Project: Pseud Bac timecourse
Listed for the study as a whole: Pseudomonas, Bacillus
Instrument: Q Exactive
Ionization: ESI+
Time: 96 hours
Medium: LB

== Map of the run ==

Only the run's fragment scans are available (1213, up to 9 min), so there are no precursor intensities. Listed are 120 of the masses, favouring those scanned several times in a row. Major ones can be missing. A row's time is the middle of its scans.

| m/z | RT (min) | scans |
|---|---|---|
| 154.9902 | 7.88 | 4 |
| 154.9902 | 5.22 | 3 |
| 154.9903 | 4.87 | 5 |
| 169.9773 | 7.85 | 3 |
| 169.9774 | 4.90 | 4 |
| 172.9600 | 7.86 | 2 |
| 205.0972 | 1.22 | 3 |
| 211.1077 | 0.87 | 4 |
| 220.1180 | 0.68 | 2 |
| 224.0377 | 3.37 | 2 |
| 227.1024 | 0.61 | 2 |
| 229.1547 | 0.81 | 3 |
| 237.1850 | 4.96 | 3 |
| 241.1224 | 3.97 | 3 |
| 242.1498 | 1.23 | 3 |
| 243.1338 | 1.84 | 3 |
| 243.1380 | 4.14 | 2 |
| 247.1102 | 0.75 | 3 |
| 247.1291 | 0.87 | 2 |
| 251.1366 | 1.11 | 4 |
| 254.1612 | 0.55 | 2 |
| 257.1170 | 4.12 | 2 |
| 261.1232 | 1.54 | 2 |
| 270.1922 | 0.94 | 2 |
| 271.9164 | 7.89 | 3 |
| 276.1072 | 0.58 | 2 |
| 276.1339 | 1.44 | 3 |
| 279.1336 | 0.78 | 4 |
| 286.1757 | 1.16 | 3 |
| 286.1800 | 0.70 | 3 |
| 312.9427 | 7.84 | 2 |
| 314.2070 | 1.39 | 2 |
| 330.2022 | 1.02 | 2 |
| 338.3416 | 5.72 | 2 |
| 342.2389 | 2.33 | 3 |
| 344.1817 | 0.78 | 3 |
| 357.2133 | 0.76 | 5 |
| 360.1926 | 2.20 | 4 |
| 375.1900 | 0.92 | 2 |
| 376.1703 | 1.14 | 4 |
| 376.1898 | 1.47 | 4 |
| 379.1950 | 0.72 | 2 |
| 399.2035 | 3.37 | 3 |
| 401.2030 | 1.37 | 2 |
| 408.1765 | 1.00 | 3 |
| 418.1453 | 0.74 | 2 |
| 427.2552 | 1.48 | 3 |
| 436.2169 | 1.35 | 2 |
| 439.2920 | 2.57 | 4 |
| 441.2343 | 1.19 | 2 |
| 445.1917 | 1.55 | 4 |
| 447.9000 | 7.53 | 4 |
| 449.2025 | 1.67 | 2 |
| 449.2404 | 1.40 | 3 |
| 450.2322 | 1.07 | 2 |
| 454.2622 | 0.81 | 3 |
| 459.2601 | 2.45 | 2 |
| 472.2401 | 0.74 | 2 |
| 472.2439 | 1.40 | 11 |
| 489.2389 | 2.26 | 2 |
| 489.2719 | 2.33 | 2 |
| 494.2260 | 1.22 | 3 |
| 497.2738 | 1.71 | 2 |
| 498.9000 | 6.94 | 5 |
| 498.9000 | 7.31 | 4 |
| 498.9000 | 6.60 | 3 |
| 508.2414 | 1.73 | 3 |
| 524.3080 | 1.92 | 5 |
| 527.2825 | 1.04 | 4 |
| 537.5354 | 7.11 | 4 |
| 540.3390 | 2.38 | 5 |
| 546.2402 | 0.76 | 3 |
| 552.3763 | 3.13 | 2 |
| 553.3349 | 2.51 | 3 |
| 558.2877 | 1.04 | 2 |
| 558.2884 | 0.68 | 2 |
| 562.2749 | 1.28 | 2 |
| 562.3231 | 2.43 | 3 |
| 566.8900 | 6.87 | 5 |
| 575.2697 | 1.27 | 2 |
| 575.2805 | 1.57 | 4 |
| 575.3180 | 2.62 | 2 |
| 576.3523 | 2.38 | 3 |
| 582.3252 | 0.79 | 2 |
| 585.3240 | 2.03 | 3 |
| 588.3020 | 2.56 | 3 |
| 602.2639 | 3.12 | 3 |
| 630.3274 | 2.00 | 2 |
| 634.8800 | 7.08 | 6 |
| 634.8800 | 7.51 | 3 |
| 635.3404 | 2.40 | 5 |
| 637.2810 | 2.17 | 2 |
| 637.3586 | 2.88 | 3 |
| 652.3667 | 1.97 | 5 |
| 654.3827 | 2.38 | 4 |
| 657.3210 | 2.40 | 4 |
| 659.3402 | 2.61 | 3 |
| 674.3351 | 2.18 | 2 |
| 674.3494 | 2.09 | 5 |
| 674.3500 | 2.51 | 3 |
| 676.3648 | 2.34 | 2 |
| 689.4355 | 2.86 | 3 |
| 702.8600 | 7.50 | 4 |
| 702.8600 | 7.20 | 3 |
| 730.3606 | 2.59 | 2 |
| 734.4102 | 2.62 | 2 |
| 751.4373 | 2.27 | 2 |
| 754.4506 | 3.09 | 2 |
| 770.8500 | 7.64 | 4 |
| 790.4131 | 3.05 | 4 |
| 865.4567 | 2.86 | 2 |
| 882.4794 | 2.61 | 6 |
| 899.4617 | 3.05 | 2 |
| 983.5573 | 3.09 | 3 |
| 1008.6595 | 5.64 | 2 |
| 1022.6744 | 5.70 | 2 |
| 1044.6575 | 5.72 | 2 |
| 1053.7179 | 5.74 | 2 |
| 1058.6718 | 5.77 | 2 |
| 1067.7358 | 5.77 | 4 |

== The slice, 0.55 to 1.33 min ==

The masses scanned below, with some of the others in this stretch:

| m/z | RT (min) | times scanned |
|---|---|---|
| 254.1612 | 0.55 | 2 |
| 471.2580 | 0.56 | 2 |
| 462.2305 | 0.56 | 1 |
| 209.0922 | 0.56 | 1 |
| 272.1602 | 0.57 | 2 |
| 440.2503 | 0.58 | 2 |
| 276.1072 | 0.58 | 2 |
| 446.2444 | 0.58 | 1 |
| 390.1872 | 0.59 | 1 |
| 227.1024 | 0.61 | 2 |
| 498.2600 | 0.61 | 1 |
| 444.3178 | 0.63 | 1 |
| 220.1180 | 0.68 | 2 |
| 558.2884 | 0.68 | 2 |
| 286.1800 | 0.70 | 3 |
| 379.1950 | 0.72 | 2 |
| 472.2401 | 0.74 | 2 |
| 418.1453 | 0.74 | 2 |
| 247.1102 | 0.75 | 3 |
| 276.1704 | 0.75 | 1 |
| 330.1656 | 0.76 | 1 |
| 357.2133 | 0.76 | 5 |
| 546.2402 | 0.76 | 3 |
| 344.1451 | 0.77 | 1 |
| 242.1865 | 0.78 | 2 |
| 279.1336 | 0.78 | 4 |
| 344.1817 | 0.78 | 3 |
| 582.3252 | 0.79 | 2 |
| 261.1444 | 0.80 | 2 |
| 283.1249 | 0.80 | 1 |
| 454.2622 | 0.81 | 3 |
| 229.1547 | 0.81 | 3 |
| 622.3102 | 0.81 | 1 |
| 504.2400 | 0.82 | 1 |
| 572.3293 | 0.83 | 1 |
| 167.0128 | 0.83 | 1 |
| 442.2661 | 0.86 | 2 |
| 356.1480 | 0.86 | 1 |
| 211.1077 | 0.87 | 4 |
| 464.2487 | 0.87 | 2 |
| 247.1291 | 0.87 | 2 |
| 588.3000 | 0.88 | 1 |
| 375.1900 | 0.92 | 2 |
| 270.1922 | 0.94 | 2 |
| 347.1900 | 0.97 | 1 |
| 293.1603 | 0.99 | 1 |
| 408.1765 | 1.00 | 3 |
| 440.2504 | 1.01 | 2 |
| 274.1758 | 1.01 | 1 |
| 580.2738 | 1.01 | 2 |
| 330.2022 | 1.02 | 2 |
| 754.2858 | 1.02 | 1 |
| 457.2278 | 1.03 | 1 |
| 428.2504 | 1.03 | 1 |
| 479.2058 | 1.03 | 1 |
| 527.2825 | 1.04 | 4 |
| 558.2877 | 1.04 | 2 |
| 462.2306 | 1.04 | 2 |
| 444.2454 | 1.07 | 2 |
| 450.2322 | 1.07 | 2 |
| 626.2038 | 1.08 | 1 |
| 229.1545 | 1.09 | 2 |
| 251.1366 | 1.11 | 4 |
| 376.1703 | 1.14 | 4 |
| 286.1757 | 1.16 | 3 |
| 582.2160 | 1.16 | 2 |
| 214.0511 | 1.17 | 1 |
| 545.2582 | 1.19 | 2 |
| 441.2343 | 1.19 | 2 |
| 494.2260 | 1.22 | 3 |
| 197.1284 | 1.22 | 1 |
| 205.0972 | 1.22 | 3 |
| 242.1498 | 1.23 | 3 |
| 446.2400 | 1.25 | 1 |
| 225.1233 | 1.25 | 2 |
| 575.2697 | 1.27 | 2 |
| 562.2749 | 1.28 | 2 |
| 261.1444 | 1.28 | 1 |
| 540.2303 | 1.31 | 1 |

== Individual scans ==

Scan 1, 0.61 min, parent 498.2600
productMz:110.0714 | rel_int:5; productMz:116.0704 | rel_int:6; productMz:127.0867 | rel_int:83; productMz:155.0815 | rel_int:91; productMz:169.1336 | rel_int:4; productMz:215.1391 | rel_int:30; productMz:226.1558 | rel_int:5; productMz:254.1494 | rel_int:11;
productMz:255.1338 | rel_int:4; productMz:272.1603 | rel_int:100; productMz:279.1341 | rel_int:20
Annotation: Tentative composition C27H36N3O6+.
Peaks: 279.1341 C14H19N2O4+; 272.1603 C12H22N3O4+; 255.1338 C12H19N2O4+; 254.1494 C12H20N3O3+; 226.1558 C11H20N3O2+; 215.1391 C10H19N2O3+; 169.1336 C9H17N2O+; 155.0815 C7H11N2O2+; 127.0867 C6H11N2O+; 116.0704 C5H10NO2+; 110.0714 C5H8N3+

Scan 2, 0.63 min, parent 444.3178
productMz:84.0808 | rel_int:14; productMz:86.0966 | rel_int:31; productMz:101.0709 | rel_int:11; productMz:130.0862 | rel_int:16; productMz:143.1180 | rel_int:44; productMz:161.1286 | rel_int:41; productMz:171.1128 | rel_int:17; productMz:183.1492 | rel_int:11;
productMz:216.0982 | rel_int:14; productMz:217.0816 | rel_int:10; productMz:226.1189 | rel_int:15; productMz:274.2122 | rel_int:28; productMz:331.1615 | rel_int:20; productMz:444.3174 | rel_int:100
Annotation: Ion C21H42N5O5+, likely [M+H]+ of C21H41N5O5; structure open. Likely class: Polypeptides.
Peaks: 444.3174 precursor; 274.2122 C13H28N3O3+ (loss of C8H14N2O2); 226.1189 C10H16N3O3+; 217.0816 C8H13N2O5+; 216.0982 C8H14N3O4+; 183.1492 C10H19N2O+; 171.1128 C8H15N2O2+; 161.1286 C7H17N2O2+; 143.1180 C7H15N2O+; 130.0862 C6H12NO2+; 101.0709 C4H9N2O+; 86.0966 C5H12N+; 84.0808 C5H10N+

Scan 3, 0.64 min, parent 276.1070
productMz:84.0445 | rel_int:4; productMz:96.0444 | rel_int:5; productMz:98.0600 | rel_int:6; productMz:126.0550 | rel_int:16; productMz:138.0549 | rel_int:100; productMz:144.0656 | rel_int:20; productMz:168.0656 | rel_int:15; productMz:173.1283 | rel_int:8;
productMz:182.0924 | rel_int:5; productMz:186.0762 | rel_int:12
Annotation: [M+H-H2O]+ of C11H19NO8, probably N-Acetylmuramic Acid, CC(=O)NC1C(O)OC(CO)C(O)C1OC(C)C(=O)O. Likely class: Organooxygen compounds.
Peaks: 186.0762 C8H12NO4+ (loss of C3H6O3); 168.0656 C8H10NO3+ (loss of C3H8O4); 144.0656 C6H10NO3+ (loss of C5H8O4); 138.0549 C7H8NO2+ (loss of C4H10O5); 126.0550 C6H8NO2+ (loss of C5H10O5); 98.0600 C5H8NO+ (loss of C6H10O6); 96.0444 C5H6NO+ (loss of C6H12O6); 84.0445 C4H6NO+ (loss of C7H12O6)
Ranked candidates: N-Acetylmuramic Acid, CC(=O)NC1C(O)OC(CO)C(O)C1OC(C)C(=O)O as [M+H-H2O]+ (77%); CC(O)=NC1C2OCC(O2)C(O)C1OC(C)C(=O)O as [M+H]+ (13%); other (10%)

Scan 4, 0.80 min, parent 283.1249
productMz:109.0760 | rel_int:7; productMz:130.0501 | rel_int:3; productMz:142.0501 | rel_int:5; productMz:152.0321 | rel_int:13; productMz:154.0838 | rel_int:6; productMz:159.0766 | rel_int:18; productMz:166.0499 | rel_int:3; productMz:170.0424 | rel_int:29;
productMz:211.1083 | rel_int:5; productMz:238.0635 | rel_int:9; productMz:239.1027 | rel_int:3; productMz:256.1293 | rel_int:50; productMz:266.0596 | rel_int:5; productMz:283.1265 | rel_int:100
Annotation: Tentative composition C11H20N2NaO5+.
Peaks: 283.1265 precursor; 211.1083 C10H15N2O3+; 170.0424 C5H9NNaO4+ (loss of C6H11NO); 166.0499 C8H8NO3+; 159.0766 C6H11N2O3+ (loss of C5H9NaO2); 154.0838 C6H13NNaO2+ (loss of C5H7NO3); 152.0321 C5H7NNaO3+ (loss of C6H13NO2); 142.0501 C6H8NO3+ (loss of C5H12NNaO2); 130.0501 C5H8NO3+ (loss of C6H12NNaO2); 109.0760 C6H9N2+ (loss of C5H11NaO5)

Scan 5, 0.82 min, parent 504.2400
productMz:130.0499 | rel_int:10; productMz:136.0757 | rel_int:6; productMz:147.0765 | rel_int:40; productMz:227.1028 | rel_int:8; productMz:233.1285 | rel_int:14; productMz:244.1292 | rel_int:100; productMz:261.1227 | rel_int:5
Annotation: Candidate ion formulas, none certain: C18H38N3O13+, score 0.72. Under C18H38N3O13+: fragments: 261.1227 C14H17N2O3+, 244.1292 C10H18N3O4+, 233.1285 C13H17N2O2+, 227.1028 C10H15N2O4+, 147.0765 C5H11N2O3+, 136.0757 C8H10NO+, 130.0499 C5H8NO3+.

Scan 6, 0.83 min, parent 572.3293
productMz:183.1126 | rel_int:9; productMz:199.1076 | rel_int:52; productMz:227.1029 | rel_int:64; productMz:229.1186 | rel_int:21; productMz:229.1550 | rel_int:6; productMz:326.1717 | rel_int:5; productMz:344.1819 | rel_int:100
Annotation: No confident match or formula.

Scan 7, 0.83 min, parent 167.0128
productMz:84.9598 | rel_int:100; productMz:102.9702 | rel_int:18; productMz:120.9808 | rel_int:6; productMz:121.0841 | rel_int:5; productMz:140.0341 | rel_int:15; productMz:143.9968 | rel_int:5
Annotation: Reads as calcium adduct ion (CaC5H7N2O2+).

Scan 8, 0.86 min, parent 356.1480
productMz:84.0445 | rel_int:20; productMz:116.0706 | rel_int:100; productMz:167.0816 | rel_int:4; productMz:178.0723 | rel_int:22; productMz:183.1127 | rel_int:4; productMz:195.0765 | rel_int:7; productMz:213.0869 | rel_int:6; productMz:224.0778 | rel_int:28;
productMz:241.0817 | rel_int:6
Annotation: By mass alone: 116.0706 C5H10NO2+, 84.0445 C4H6NO+.

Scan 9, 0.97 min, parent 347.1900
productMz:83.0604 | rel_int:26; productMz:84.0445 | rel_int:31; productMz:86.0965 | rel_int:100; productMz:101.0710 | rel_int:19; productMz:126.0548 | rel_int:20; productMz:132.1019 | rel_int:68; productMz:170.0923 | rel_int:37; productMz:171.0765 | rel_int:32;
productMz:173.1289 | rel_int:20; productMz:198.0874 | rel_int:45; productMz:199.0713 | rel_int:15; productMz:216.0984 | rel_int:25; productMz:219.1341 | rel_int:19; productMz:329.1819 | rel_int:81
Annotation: By mass alone: 173.1289 C8H17N2O2+, 132.1019 C6H14NO2+, 101.0710 C4H9N2O+, 86.0965 C5H12N+, 84.0445 C4H6NO+, 83.0604 C4H7N2+.

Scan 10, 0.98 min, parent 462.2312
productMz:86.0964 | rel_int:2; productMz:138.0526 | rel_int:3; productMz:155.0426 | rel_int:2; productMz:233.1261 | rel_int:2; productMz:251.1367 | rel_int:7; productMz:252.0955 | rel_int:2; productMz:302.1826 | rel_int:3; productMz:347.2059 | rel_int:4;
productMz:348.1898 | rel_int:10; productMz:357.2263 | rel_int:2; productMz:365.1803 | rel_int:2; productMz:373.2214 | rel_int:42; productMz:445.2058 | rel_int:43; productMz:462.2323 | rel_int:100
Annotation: Ion C20H33N5NaO6+, likely [M+Na]+ of C20H33N5O6; structure open. Another ion of the same compound would help confirm this.
Peaks: 462.2323 precursor; 445.2058 C20H30N4NaO6+ (loss of NH3); 373.2214 C18H30N4NaO3+ (loss of C2H3NO3); 348.1898 C16H27N3NaO4+ (loss of C4H6N2O2); 347.2059 C16H28N4NaO3+ (loss of C4H5NO3); 252.0955 C9H15N3NaO4+; 251.1367 C11H20N2NaO3+; 233.1261 C11H18N2NaO2+; 155.0426 C4H8N2NaO3+; 138.0526 C5H9NNaO2+; 86.0964 C5H12N+

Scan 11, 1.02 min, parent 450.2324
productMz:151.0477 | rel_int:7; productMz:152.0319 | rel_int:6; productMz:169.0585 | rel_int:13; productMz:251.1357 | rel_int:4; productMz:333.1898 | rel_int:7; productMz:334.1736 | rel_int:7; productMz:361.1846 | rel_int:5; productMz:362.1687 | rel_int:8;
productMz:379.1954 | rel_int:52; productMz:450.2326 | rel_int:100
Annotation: Ion C19H33N5NaO6+, likely [M+Na]+ of C19H33N5O6; structure open. Likely class: Polypeptides.
Peaks: 450.2326 precursor; 379.1954 C16H28N4NaO5+ (loss of C3H5NO); 362.1687 C16H25N3NaO5+ (loss of C3H8N2O); 361.1846 C16H26N4NaO4+ (loss of C3H7NO2); 333.1898 C15H26N4NaO3+ (loss of C4H7NO3); 169.0585 C5H10N2NaO3+; 152.0319 C5H7NNaO3+; 151.0477 C5H8N2NaO2+

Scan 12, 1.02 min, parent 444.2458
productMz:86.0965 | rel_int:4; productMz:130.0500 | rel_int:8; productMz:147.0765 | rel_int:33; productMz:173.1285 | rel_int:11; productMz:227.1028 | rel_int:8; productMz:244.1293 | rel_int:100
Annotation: Ion C19H34N5O7+, likely [M+H]+ of C19H33N5O7; structure open.
Peaks: 244.1293 C10H18N3O4+; 227.1028 C10H15N2O4+; 173.1285 C8H17N2O2+; 147.0765 C5H11N2O3+; 130.0500 C5H8NO3+; 86.0965 C5H12N+
Ranked candidates for C19H33N5O7 [M+H]+: CCC(C)C(NC(=O)C(N)CO)C(=O)N1CCCC1C(=O)NC(CCC(N)=O)C(=O)O (in silico) (13%); CC(C)CC(NC(=O)C(N)CO)C(=O)N1CCCC1C(=O)NC(CCC(N)=O)C(=O)O (in silico) (6%); other (81%)

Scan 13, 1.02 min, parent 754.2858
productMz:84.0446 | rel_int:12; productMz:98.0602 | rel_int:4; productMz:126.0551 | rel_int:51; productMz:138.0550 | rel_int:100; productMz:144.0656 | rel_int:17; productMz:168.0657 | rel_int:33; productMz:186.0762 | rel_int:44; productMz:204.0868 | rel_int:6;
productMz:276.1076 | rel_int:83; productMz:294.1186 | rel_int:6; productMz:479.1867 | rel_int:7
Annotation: Tentatively CC(=O)NC1C(OC2C(CO)OC(O)C(NC(C)=O)C2OC(C)C(=O)O)OC(CO)C(OC2OC(CO)C(O)C(OC(C)C(=O)O)C2NC(C)=O)C1O or a related isomer (C30H49N3O20, [M+H-H2O]+).
Peaks: 479.1867 C19H31N2O12+; 294.1186 C11H20NO8+; 276.1076 C11H18NO7+; 204.0868 C8H14NO5+; 186.0762 C8H12NO4+; 168.0657 C8H10NO3+; 144.0656 C6H10NO3+; 138.0550 C7H8NO2+; 126.0551 C6H8NO2+; 98.0602 C5H8NO+; 84.0446 C4H6NO+
Ranked candidates for C30H49N3O20 [M+H-H2O]+: CC(=O)NC1C(OC2C(CO)OC(O)C(NC(C)=O)C2OC(C)C(=O)O)OC(CO)C(OC2OC(CO)C(O)C(OC(C)C(=O)O)C2NC(C)=O)C1O (23%); other (77%)

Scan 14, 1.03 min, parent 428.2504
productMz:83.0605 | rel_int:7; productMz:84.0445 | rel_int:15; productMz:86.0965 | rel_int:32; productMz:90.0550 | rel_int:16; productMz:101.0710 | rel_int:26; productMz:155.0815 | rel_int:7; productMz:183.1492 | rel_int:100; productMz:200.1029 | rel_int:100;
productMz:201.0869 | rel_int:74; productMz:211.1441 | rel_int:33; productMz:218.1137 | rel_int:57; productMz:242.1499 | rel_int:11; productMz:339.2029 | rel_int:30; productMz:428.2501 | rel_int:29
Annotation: Comes out with scan 11, and the two masses fit one molecule, C19H33N5O6, as [M+Na]+ there and [M+H]+ here. Tentatively CC(C)CC(NC(=O)C1CCCN1)C(=O)NC(CCC(N)=O)C(=O)NC(C)C(=O)O or a related isomer (C19H33N5O6, [M+H]+). Likely class: Polypeptides.
Peaks: 428.2501 precursor; 339.2029 C16H27N4O4+ (loss of C3H7NO2); 242.1499 C11H20N3O3+ (loss of C8H14N2O3); 218.1137 C8H16N3O4+; 211.1441 C11H19N2O2+; 201.0869 C8H13N2O4+; 200.1029 C8H14N3O3+; 183.1492 C10H19N2O+; 155.0815 C7H11N2O2+; 101.0710 C4H9N2O+; 90.0550 C3H8NO2+; 86.0965 C5H12N+; 84.0445 C4H6NO+; 83.0605 C4H7N2+
Ranked candidates for C19H33N5O6 [M+H]+: CC(C)CC(NC(=O)C1CCCN1)C(=O)NC(CCC(N)=O)C(=O)NC(C)C(=O)O (32%); CCC(C)C(NC(=O)C1CCCN1)C(=O)NC(CCC(N)=O)C(=O)NC(C)C(=O)O (25%); other (43%)

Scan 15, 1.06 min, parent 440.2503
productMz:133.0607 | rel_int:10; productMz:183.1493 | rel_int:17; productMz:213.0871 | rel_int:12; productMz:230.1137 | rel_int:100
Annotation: Appears at about the same time as scan 10, and the two masses fit one molecule, C20H33N5O6, as [M+Na]+ there and [M+H]+ here. The ion is then C20H34N5O6+.
Peaks: 230.1137 C9H16N3O4+; 213.0871 C9H13N2O4+; 183.1493 C10H19N2O+; 133.0607 C4H9N2O3+
Ranked candidates for C20H33N5O6 [M+H]+: CCC(C)C(NC(=O)C1CCCN1)C(=O)N1CCCC1C(=O)NC(CC(N)=O)C(=O)O (in silico) (13%); CC(C)CC(NC(=O)C1CCCN1)C(=O)N1CCCC1C(=O)NC(CC(N)=O)C(=O)O (in silico) (9%); other (78%)

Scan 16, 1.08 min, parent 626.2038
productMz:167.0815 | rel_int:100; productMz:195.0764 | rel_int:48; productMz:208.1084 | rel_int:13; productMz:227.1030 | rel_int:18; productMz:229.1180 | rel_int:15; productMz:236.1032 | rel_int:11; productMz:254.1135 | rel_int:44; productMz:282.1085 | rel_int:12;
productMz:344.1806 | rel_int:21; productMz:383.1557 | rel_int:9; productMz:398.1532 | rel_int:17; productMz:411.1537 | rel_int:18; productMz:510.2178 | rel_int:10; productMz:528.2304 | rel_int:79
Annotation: Ion C22H37N5O14P+, likely [M+H]+ of C22H36N5O14P; structure open. Likely class: Polypeptides.
Peaks: 528.2304 C22H34N5O10+ (loss of H3PO4); 411.1537 C15H28N2O9P+; 344.1806 C15H26N3O6+; 282.1085 C12H16N3O5+; 254.1135 C11H16N3O4+; 236.1032 C11H14N3O3+; 229.1180 C10H17N2O4+; 227.1030 C10H15N2O4+; 208.1084 C10H14N3O2+; 195.0764 C9H11N2O3+; 167.0815 C8H11N2O2+

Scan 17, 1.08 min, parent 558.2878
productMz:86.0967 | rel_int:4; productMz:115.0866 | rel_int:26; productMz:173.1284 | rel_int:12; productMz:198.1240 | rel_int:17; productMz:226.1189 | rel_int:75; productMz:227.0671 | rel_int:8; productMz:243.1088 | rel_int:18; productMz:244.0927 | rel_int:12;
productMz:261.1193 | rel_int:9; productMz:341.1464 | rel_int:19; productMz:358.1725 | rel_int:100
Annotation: Ion C23H40N7O9+, likely [M+H]+ of C23H39N7O9; structure open.
Peaks: 358.1725 C14H24N5O6+; 341.1464 C14H21N4O6+; 261.1193 C9H17N4O5+; 244.0927 C9H14N3O5+; 243.1088 C9H15N4O4+; 226.1189 C10H16N3O3+; 198.1240 C9H16N3O2+; 173.1284 C8H17N2O2+; 115.0866 C5H11N2O+; 86.0967 C5H12N+
Ranked candidates for C23H39N7O9 [M+H]+: CC(C)CC(NC(=O)C(N)CO)C(=O)N1CCCC1C(=O)NC(CCC(N)=O)C(=O)NC(CC(N)=O)C(=O)O (16%); CCC(C)C(NC(=O)C(N)CO)C(=O)N1CCCC1C(=O)NC(CCC(N)=O)C(=O)NC(CC(N)=O)C(=O)O (in silico) (9%); other (75%)

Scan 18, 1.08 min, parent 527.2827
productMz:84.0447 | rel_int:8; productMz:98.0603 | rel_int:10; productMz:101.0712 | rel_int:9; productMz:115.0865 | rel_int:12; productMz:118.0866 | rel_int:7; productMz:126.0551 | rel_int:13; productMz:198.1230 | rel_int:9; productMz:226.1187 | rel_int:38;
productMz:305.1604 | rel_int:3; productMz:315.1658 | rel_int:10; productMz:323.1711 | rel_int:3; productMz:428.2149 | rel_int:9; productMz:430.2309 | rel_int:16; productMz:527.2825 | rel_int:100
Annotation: Ion C23H39N6O8+, likely [M+H]+ of C23H38N6O8; structure open.
Peaks: 527.2825 precursor; 428.2149 C18H30N5O7+ (loss of C5H9NO); 315.1658 C13H23N4O5+; 226.1187 C10H16N3O3+; 198.1230 C9H16N3O2+; 126.0551 C6H8NO2+; 118.0866 C5H12NO2+; 115.0865 C5H11N2O+; 101.0712 C4H9N2O+; 98.0603 C5H8NO+; 84.0447 C4H6NO+
Ranked candidates for C23H38N6O8 [M+H]+: CC(C)C(NC(=O)C(CO)NC(=O)C(CCC(N)=O)NC(=O)C1CCCN1C(=O)C1CCCN1)C(=O)O (in silico) (21%); other (79%)

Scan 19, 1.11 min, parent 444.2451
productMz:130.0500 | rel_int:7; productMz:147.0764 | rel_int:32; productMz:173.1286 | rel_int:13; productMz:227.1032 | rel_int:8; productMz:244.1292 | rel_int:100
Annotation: Ion C19H34N5O7+, likely [M+H]+ of C19H33N5O7; structure open.
Peaks: 244.1292 C10H18N3O4+; 227.1032 C10H15N2O4+; 173.1286 C8H17N2O2+; 147.0764 C5H11N2O3+; 130.0500 C5H8NO3+
Ranked candidates for C19H33N5O7 [M+H]+: CCC(C)C(NC(=O)C(N)CO)C(=O)N1CCCC1C(=O)NC(CCC(N)=O)C(=O)O (in silico) (13%); CC(C)CC(NC(=O)C(N)CO)C(=O)N1CCCC1C(=O)NC(CCC(N)=O)C(=O)O (in silico) (6%); other (81%)

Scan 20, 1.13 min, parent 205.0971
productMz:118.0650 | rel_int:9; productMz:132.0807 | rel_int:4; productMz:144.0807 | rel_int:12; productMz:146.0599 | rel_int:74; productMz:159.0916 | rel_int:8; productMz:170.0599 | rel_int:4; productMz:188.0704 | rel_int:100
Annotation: [M+H]+ of Tryptophan (C11H12N2O2); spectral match. NC(Cc1c[nH]c2ccccc12)C(=O)O Could also be O=C(O)CNCc1c[nH]c2ccccc12.
Peaks: 188.0704 C11H10NO2+ (loss of NH3); 170.0599 C11H8NO+ (loss of H2O + NH3); 159.0916 C10H11N2+ (loss of CH2O2); 146.0599 C9H8NO+ (loss of C2H5NO); 144.0807 C10H10N+ (loss of CH3NO2); 132.0807 C9H10N+ (loss of C2H3NO2); 118.0650 C8H8N+ (loss of C3H5NO2)

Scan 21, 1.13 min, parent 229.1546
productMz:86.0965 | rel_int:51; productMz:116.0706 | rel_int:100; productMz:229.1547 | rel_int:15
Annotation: Tentatively H-Ile-Pro-OH, CCC(C)C(N)C(=O)N1CCCC1C(=O)O or a related isomer (C11H20N2O3, [M+H]+).
Peaks: 229.1547 precursor; 116.0706 C5H10NO2+ (loss of C6H11NO); 86.0965 C5H12N+ (loss of C6H9NO3)
Ranked candidates for C11H20N2O3 [M+H]+: H-Ile-Pro-OH, CCC(C)C(N)C(=O)N1CCCC1C(=O)O (18%); Leucylproline, CC(C)CC(N)C(=O)N1CCCC1C(=O)O (14%); other (68%)

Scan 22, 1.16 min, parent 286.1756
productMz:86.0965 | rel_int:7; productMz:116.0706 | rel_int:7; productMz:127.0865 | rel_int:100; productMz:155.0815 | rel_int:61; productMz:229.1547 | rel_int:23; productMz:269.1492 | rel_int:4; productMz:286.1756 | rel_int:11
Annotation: Composition C13H24N3O4+; not identified further.
Peaks: 286.1756 precursor; 269.1492 C13H21N2O4+ (loss of NH3); 229.1547 C11H21N2O3+ (loss of C2H3NO); 155.0815 C7H11N2O2+ (loss of C6H13NO2); 127.0865 C6H11N2O+ (loss of C7H13NO3); 116.0706 C5H10NO2+ (loss of C8H14N2O2); 86.0965 C5H12N+

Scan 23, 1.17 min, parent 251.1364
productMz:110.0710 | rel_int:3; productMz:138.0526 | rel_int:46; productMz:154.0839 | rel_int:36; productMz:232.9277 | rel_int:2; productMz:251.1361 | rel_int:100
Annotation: Appears at about the same time as scan 21, and together they fit one molecule, C11H20N2O3, as [M+H]+ there and [M+Na]+ here. So this ion is probably C11H20N2NaO3+.
Peaks: 251.1361 precursor; 154.0839 C6H13NNaO2+ (loss of C5H7NO); 138.0526 C5H9NNaO2+ (loss of C6H11NO)
Ranked candidates for C11H20N2O3 [M+Na]+: Leucylproline, CC(C)CC(N)C(=O)N1CCCC1C(=O)O (20%); H-Ile-Pro-OH, CCC(C)C(N)C(=O)N1CCCC1C(=O)O (13%); Pro-ile, CCC(C)C(NC(=O)C1CCCN1)C(=O)O (5%); other (62%)

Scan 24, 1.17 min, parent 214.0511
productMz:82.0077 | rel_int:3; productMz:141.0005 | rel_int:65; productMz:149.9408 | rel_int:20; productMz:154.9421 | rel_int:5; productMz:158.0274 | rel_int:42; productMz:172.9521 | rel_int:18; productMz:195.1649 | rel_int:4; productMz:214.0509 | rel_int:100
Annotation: [M+Na]+ of C7H13NO3S, probably N-acetyl-dl-methionine, CSCCC(NC(C)=O)C(=O)O. Another ion of the same compound would help confirm this.
Peaks: 214.0509 precursor; 158.0274 C6H8NO2S+; 141.0005 C6H5O2S+

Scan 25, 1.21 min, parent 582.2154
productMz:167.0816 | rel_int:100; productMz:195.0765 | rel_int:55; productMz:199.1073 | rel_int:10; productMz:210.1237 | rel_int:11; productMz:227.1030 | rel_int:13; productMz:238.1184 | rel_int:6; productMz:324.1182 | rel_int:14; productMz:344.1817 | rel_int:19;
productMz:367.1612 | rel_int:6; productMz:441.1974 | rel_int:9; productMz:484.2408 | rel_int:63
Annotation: Ion C21H37N5O12P+, likely [M+H]+ of C21H36N5O12P; structure open.
Peaks: 484.2408 C21H34N5O8+ (loss of H3PO4); 441.1974 C19H29N4O8+ (loss of C2H8NO4P); 238.1184 C11H16N3O3+; 227.1030 C10H15N2O4+; 210.1237 C10H16N3O2+; 199.1073 C9H15N2O3+; 195.0765 C9H11N2O3+; 167.0816 C8H11N2O2+

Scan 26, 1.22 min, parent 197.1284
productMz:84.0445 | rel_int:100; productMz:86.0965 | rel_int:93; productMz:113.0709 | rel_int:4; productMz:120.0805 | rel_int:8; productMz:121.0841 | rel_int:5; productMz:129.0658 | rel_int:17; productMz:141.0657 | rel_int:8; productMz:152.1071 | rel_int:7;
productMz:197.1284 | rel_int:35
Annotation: Composition C10H17N2O2+; not identified further. Likely class: Carboxylic acids and derivatives.
Peaks: 197.1284 precursor; 152.1071 C9H14NO+ (loss of CH3NO); 141.0657 C6H9N2O2+ (loss of C4H8); 129.0658 C5H9N2O2+ (loss of C5H8); 120.0805 C8H10N+ (loss of C2H7NO2); 113.0709 C5H9N2O+ (loss of C5H8O); 86.0965 C5H12N+ (loss of C5H5NO2); 84.0445 C4H6NO+ (loss of C6H11NO)

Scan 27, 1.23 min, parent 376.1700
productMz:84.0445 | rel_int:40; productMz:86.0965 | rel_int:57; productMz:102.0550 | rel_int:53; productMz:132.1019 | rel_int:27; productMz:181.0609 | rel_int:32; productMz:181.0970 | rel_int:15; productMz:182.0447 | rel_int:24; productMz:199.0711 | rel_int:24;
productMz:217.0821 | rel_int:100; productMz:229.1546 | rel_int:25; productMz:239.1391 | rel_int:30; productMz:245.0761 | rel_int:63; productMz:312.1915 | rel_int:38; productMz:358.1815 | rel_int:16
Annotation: Ion C15H26N3O8+, likely [M+H]+ of C15H25N3O8; structure open.
Peaks: 245.0761 C9H13N2O6+ (loss of C6H13NO2); 239.1391 C12H19N2O3+ (loss of C3H7NO5); 229.1546 C11H21N2O3+ (loss of C4H5NO5); 217.0821 C8H13N2O5+ (loss of C7H13NO3); 199.0711 C8H11N2O4+ (loss of C7H15NO4); 182.0447 C8H8NO4+ (loss of C7H18N2O4); 181.0970 C9H13N2O2+ (loss of C6H13NO6); 181.0609 C8H9N2O3+ (loss of C7H17NO5); 132.1019 C6H14NO2+; 102.0550 C4H8NO2+; 86.0965 C5H12N+; 84.0445 C4H6NO+

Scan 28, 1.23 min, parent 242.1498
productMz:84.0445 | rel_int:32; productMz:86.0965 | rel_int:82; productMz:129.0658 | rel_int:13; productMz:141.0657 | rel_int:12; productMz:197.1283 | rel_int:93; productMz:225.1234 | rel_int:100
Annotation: Tentatively CC(C)CC1NC(=O)C(CCC(N)=O)NC1=O or a related isomer (C11H19N3O3, [M+H]+).
Peaks: 225.1234 C11H17N2O3+ (loss of NH3); 197.1283 C10H17N2O2+ (loss of CH3NO); 141.0657 C6H9N2O2+ (loss of C5H11NO); 129.0658 C5H9N2O2+ (loss of C6H11NO); 86.0965 C5H12N+ (loss of C6H8N2O3); 84.0445 C4H6NO+ (loss of C7H14N2O2)

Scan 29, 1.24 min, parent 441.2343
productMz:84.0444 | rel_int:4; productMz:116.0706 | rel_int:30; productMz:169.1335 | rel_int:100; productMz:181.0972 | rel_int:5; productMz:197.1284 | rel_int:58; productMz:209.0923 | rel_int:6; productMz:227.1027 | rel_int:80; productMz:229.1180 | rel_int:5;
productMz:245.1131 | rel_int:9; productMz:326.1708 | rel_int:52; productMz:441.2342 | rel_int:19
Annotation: Ion C20H33N4O7+, likely [M+H]+ of C20H32N4O7; structure open. Likely class: Polypeptides.
Peaks: 441.2342 precursor; 326.1708 C15H24N3O5+ (loss of C5H9NO2); 245.1131 C10H17N2O5+ (loss of C10H16N2O2); 229.1180 C10H17N2O4+; 227.1027 C10H15N2O4+; 209.0923 C10H13N2O3+; 197.1284 C10H17N2O2+; 181.0972 C9H13N2O2+; 169.1335 C9H17N2O+; 116.0706 C5H10NO2+; 84.0444 C4H6NO+
Ranked candidates for C20H32N4O7 [M+H]+: CC(C)C(NC(=O)C1CCCN1)C(=O)NC(CCC(=O)O)C(=O)N1CCCC1C(=O)O (in silico) (22%); other (78%)

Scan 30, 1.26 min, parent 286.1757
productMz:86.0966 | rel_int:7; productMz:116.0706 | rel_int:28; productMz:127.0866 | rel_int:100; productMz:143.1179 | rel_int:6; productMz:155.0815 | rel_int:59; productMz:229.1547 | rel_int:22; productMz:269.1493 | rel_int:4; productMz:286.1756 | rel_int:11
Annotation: Ion C13H24N3O4+, likely [M+H]+ of C13H23N3O4; structure open.
Peaks: 286.1756 precursor; 269.1493 C13H21N2O4+ (loss of NH3); 229.1547 C11H21N2O3+ (loss of C2H3NO); 155.0815 C7H11N2O2+ (loss of C6H13NO2); 143.1179 C7H15N2O+ (loss of C6H9NO3); 127.0866 C6H11N2O+ (loss of C7H13NO3); 116.0706 C5H10NO2+ (loss of C8H14N2O2); 86.0966 C5H12N+
Ranked candidates for C13H23N3O4 [M+H]+: Gly-Pro-Ile, CCC(C)C(NC(=O)C1CCCN1C(=O)CN)C(=O)O (20%); Gly-Pro-Leu, CC(C)CC(NC(=O)C1CCCN1C(=O)CN)C(=O)O (17%); other (63%)

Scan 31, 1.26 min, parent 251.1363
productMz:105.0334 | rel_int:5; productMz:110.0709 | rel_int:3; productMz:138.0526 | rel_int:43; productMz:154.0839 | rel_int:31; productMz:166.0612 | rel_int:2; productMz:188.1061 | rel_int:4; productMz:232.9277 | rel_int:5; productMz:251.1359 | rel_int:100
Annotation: Elutes with scan 21, and together they fit one molecule, C11H20N2O3, as [M+H]+ there and [M+Na]+ here. So this ion is probably C11H20N2NaO3+.
Peaks: 251.1359 precursor; 154.0839 C6H13NNaO2+ (loss of C5H7NO); 138.0526 C5H9NNaO2+ (loss of C6H11NO); 105.0334 C7H5O+
Ranked candidates for C11H20N2O3 [M+Na]+: Leucylproline, CC(C)CC(N)C(=O)N1CCCC1C(=O)O (20%); H-Ile-Pro-OH, CCC(C)C(N)C(=O)N1CCCC1C(=O)O (13%); Pro-ile, CCC(C)C(NC(=O)C1CCCN1)C(=O)O (5%); other (62%)

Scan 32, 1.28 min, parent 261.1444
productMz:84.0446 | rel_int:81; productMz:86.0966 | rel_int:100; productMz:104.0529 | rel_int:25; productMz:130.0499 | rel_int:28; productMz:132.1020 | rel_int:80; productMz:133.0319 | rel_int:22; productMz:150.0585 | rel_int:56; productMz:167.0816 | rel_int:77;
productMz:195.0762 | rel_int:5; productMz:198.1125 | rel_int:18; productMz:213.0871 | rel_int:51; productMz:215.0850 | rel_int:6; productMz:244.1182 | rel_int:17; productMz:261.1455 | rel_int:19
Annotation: Level 3: C11H20N2O5 | [M+H]+ | gamma-Glutamylleucine or isomer | CC(C)CC(NC(=O)CCC(N)C(=O)O)C(=O)O.
Peaks: 261.1455 precursor; 244.1182 C11H18NO5+ (loss of NH3); 198.1125 C10H16NO3+ (loss of CH5NO2); 132.1020 C6H14NO2+ (loss of C5H7NO3); 130.0499 C5H8NO3+ (loss of C6H13NO2); 86.0966 C5H12N+ (loss of C6H9NO5); 84.0446 C4H6NO+ (loss of C7H15NO4)

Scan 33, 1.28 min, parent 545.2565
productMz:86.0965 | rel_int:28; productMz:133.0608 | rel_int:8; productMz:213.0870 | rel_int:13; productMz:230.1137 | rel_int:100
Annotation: Composition C22H37N6O10+; not identified further.
Peaks: 230.1137 C9H16N3O4+; 213.0870 C9H13N2O4+; 133.0608 C4H9N2O3+; 86.0965 C5H12N+

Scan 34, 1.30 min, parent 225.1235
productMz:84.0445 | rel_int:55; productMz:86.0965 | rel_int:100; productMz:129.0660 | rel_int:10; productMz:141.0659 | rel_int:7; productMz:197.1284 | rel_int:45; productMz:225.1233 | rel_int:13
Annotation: Elutes with scan 28, and together they fit one molecule, C11H19N3O3, as [M+H]+ there and [M+H-NH3]+ here. So this ion is probably C11H17N2O3+.
Peaks: 225.1233 precursor; 197.1284 C10H17N2O2+ (loss of CO); 141.0659 C6H9N2O2+ (loss of C5H8O); 129.0660 C5H9N2O2+ (loss of C6H8O); 86.0965 C5H12N+ (loss of C6H5NO3); 84.0445 C4H6NO+ (loss of C7H11NO2)

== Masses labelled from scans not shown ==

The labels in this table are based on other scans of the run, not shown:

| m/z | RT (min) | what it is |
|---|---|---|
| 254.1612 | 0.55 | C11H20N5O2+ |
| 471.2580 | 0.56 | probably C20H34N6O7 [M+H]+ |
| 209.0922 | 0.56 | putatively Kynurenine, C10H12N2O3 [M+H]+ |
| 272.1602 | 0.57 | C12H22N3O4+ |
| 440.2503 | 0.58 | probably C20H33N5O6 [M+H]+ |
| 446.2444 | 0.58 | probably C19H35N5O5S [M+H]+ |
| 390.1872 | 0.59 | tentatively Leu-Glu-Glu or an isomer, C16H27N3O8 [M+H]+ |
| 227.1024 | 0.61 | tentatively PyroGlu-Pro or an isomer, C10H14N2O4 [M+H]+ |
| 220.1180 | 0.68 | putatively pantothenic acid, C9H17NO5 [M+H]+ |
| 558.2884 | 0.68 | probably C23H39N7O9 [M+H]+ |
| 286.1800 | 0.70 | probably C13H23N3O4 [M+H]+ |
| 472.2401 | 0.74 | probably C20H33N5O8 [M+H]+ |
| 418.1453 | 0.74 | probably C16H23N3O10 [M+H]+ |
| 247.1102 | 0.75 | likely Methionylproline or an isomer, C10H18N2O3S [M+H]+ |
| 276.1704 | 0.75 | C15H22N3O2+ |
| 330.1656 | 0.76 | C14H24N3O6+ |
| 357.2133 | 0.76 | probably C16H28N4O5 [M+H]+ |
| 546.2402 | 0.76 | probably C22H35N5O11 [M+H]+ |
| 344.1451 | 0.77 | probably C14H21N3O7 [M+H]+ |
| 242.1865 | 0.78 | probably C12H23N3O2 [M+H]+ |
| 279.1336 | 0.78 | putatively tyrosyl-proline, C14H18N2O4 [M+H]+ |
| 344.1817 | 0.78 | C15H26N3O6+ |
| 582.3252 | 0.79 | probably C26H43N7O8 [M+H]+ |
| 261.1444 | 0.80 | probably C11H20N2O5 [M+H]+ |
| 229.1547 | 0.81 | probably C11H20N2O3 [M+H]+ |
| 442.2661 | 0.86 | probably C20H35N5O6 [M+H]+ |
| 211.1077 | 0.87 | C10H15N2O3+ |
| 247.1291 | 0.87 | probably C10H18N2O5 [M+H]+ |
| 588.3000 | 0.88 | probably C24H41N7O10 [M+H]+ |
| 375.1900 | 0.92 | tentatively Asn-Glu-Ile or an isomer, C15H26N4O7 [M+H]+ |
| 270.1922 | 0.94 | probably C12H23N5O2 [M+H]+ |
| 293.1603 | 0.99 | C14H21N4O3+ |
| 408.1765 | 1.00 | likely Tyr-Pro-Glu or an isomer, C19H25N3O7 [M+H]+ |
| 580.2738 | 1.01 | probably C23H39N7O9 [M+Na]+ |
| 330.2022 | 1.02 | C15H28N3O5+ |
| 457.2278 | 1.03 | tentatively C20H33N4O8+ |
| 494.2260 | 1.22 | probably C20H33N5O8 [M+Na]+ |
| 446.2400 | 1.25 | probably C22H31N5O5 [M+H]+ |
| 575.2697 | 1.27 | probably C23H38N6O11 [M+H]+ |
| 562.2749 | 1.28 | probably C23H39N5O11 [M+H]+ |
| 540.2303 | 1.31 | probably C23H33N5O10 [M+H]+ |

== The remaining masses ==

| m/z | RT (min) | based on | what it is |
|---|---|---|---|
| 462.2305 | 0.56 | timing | probably [M+Na]+ of the molecule that gives 440.2503 (C20H33N5O6) |
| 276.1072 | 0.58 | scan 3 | likely N-Acetylmuramic Acid, C11H19NO8 [M+H-H2O]+ |
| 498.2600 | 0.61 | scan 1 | tentatively C27H36N3O6+ |
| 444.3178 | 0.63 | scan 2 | probably C21H41N5O5 [M+H]+ |
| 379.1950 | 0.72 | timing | probably [M+Na]+ of the molecule that gives 357.2133 (C16H28N4O5) |
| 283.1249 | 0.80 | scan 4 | tentatively C11H20N2NaO5+ |
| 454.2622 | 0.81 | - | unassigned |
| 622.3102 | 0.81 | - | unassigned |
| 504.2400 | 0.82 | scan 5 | unassigned |
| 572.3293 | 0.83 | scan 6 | unassigned |
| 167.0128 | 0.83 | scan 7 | probably a calcium adduct ion |
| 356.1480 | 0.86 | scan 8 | unassigned |
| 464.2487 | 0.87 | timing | probably [M+Na]+ of the molecule that gives 442.2661 (C20H35N5O6) |
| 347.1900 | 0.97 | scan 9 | unassigned |
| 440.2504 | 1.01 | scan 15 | probably C20H33N5O6 [M+H]+ |
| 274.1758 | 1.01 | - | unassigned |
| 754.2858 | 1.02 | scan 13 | tentatively CC(=O)NC1C(OC2C(CO)OC(O)C(NC(C)=O)C2OC(C)C(=O)O)OC(CO)C(OC2OC(CO)C(O)C(OC(C)C(=O)O)C2NC(C)=O)C1O or an isomer, C30H49N3O20 [M+H-H2O]+ |
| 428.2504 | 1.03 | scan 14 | tentatively CC(C)CC(NC(=O)C1CCCN1)C(=O)NC(CCC(N)=O)C(=O)NC(C)C(=O)O or an isomer, C19H33N5O6 [M+H]+ |
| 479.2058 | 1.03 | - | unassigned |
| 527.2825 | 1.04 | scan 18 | probably C23H38N6O8 [M+H]+ |
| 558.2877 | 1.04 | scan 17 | probably C23H39N7O9 [M+H]+ |
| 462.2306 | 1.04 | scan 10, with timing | probably [M+Na]+ of the molecule that gives 440.2504 (C20H33N5O6) |
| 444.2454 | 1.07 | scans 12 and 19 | probably C19H33N5O7 [M+H]+ |
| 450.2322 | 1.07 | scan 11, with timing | probably [M+Na]+ of the molecule that gives 428.2504 (C19H33N5O6) |
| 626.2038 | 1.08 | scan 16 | probably C22H36N5O14P [M+H]+ |
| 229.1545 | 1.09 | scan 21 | tentatively H-Ile-Pro-OH or an isomer, C11H20N2O3 [M+H]+ |
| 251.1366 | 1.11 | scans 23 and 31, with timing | probably [M+Na]+ of the molecule that gives 229.1545 (tentatively H-Ile-Pro-OH or an isomer) |
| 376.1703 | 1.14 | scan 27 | probably C15H25N3O8 [M+H]+ |
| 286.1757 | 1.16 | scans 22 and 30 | probably C13H23N3O4 [M+H]+ |
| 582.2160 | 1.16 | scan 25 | probably C21H36N5O12P [M+H]+ |
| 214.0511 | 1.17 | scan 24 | likely N-acetyl-dl-methionine, C7H13NO3S [M+Na]+ |
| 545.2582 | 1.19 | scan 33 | C22H37N6O10+ |
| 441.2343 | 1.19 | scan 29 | probably C20H32N4O7 [M+H]+ |
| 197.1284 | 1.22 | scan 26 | C10H17N2O2+ |
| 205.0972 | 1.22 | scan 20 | putatively Tryptophan or an isomer, C11H12N2O2 [M+H]+ |
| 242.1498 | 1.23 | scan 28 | tentatively CC(C)CC1NC(=O)C(CCC(N)=O)NC1=O or an isomer, C11H19N3O3 [M+H]+ |
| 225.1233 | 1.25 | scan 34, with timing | probably [M+H-NH3]+ of the molecule that gives 242.1498 (tentatively CC(C)CC1NC(=O)C(CCC(N)=O)NC1=O or an isomer) |
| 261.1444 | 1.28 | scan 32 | tentatively gamma-Glutamylleucine or an isomer, C11H20N2O5 [M+H]+ |

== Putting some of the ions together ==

- At 0.58 min, 2 masses probably come from one molecule, C20H33N5O6: 440.2503 [M+H]+ and 462.2305 [M+Na]+.
- At 0.76 min, 2 masses probably come from one molecule, C16H28N4O5: 357.2133 [M+H]+ and 379.1950 [M+Na]+.
- At 0.86 min, 2 masses probably come from one molecule, C20H35N5O6: 442.2661 [M+H]+ and 464.2487 [M+Na]+.
- At 1.01 min, 2 masses probably come from one molecule, C20H33N5O6: 440.2504 [M+H]+ and 462.2306 [M+Na]+.
- At 1.03 min, 2 masses probably come from one molecule, tentatively CC(C)CC(NC(=O)C1CCCN1)C(=O)NC(CCC(N)=O)C(=O)NC(C)C(=O)O or an isomer (C19H33N5O6): 428.2504 [M+H]+ and 450.2322 [M+Na]+.
- At 1.09 min, 2 masses probably come from one molecule, tentatively H-Ile-Pro-OH or an isomer (C11H20N2O3): 229.1545 [M+H]+ and 251.1366 [M+Na]+.
- At 1.23 min, 2 masses probably come from one molecule, tentatively CC(C)CC1NC(=O)C(CCC(N)=O)NC1=O or an isomer (C11H19N3O3): 242.1498 [M+H]+ and 225.1233 [M+H-NH3]+.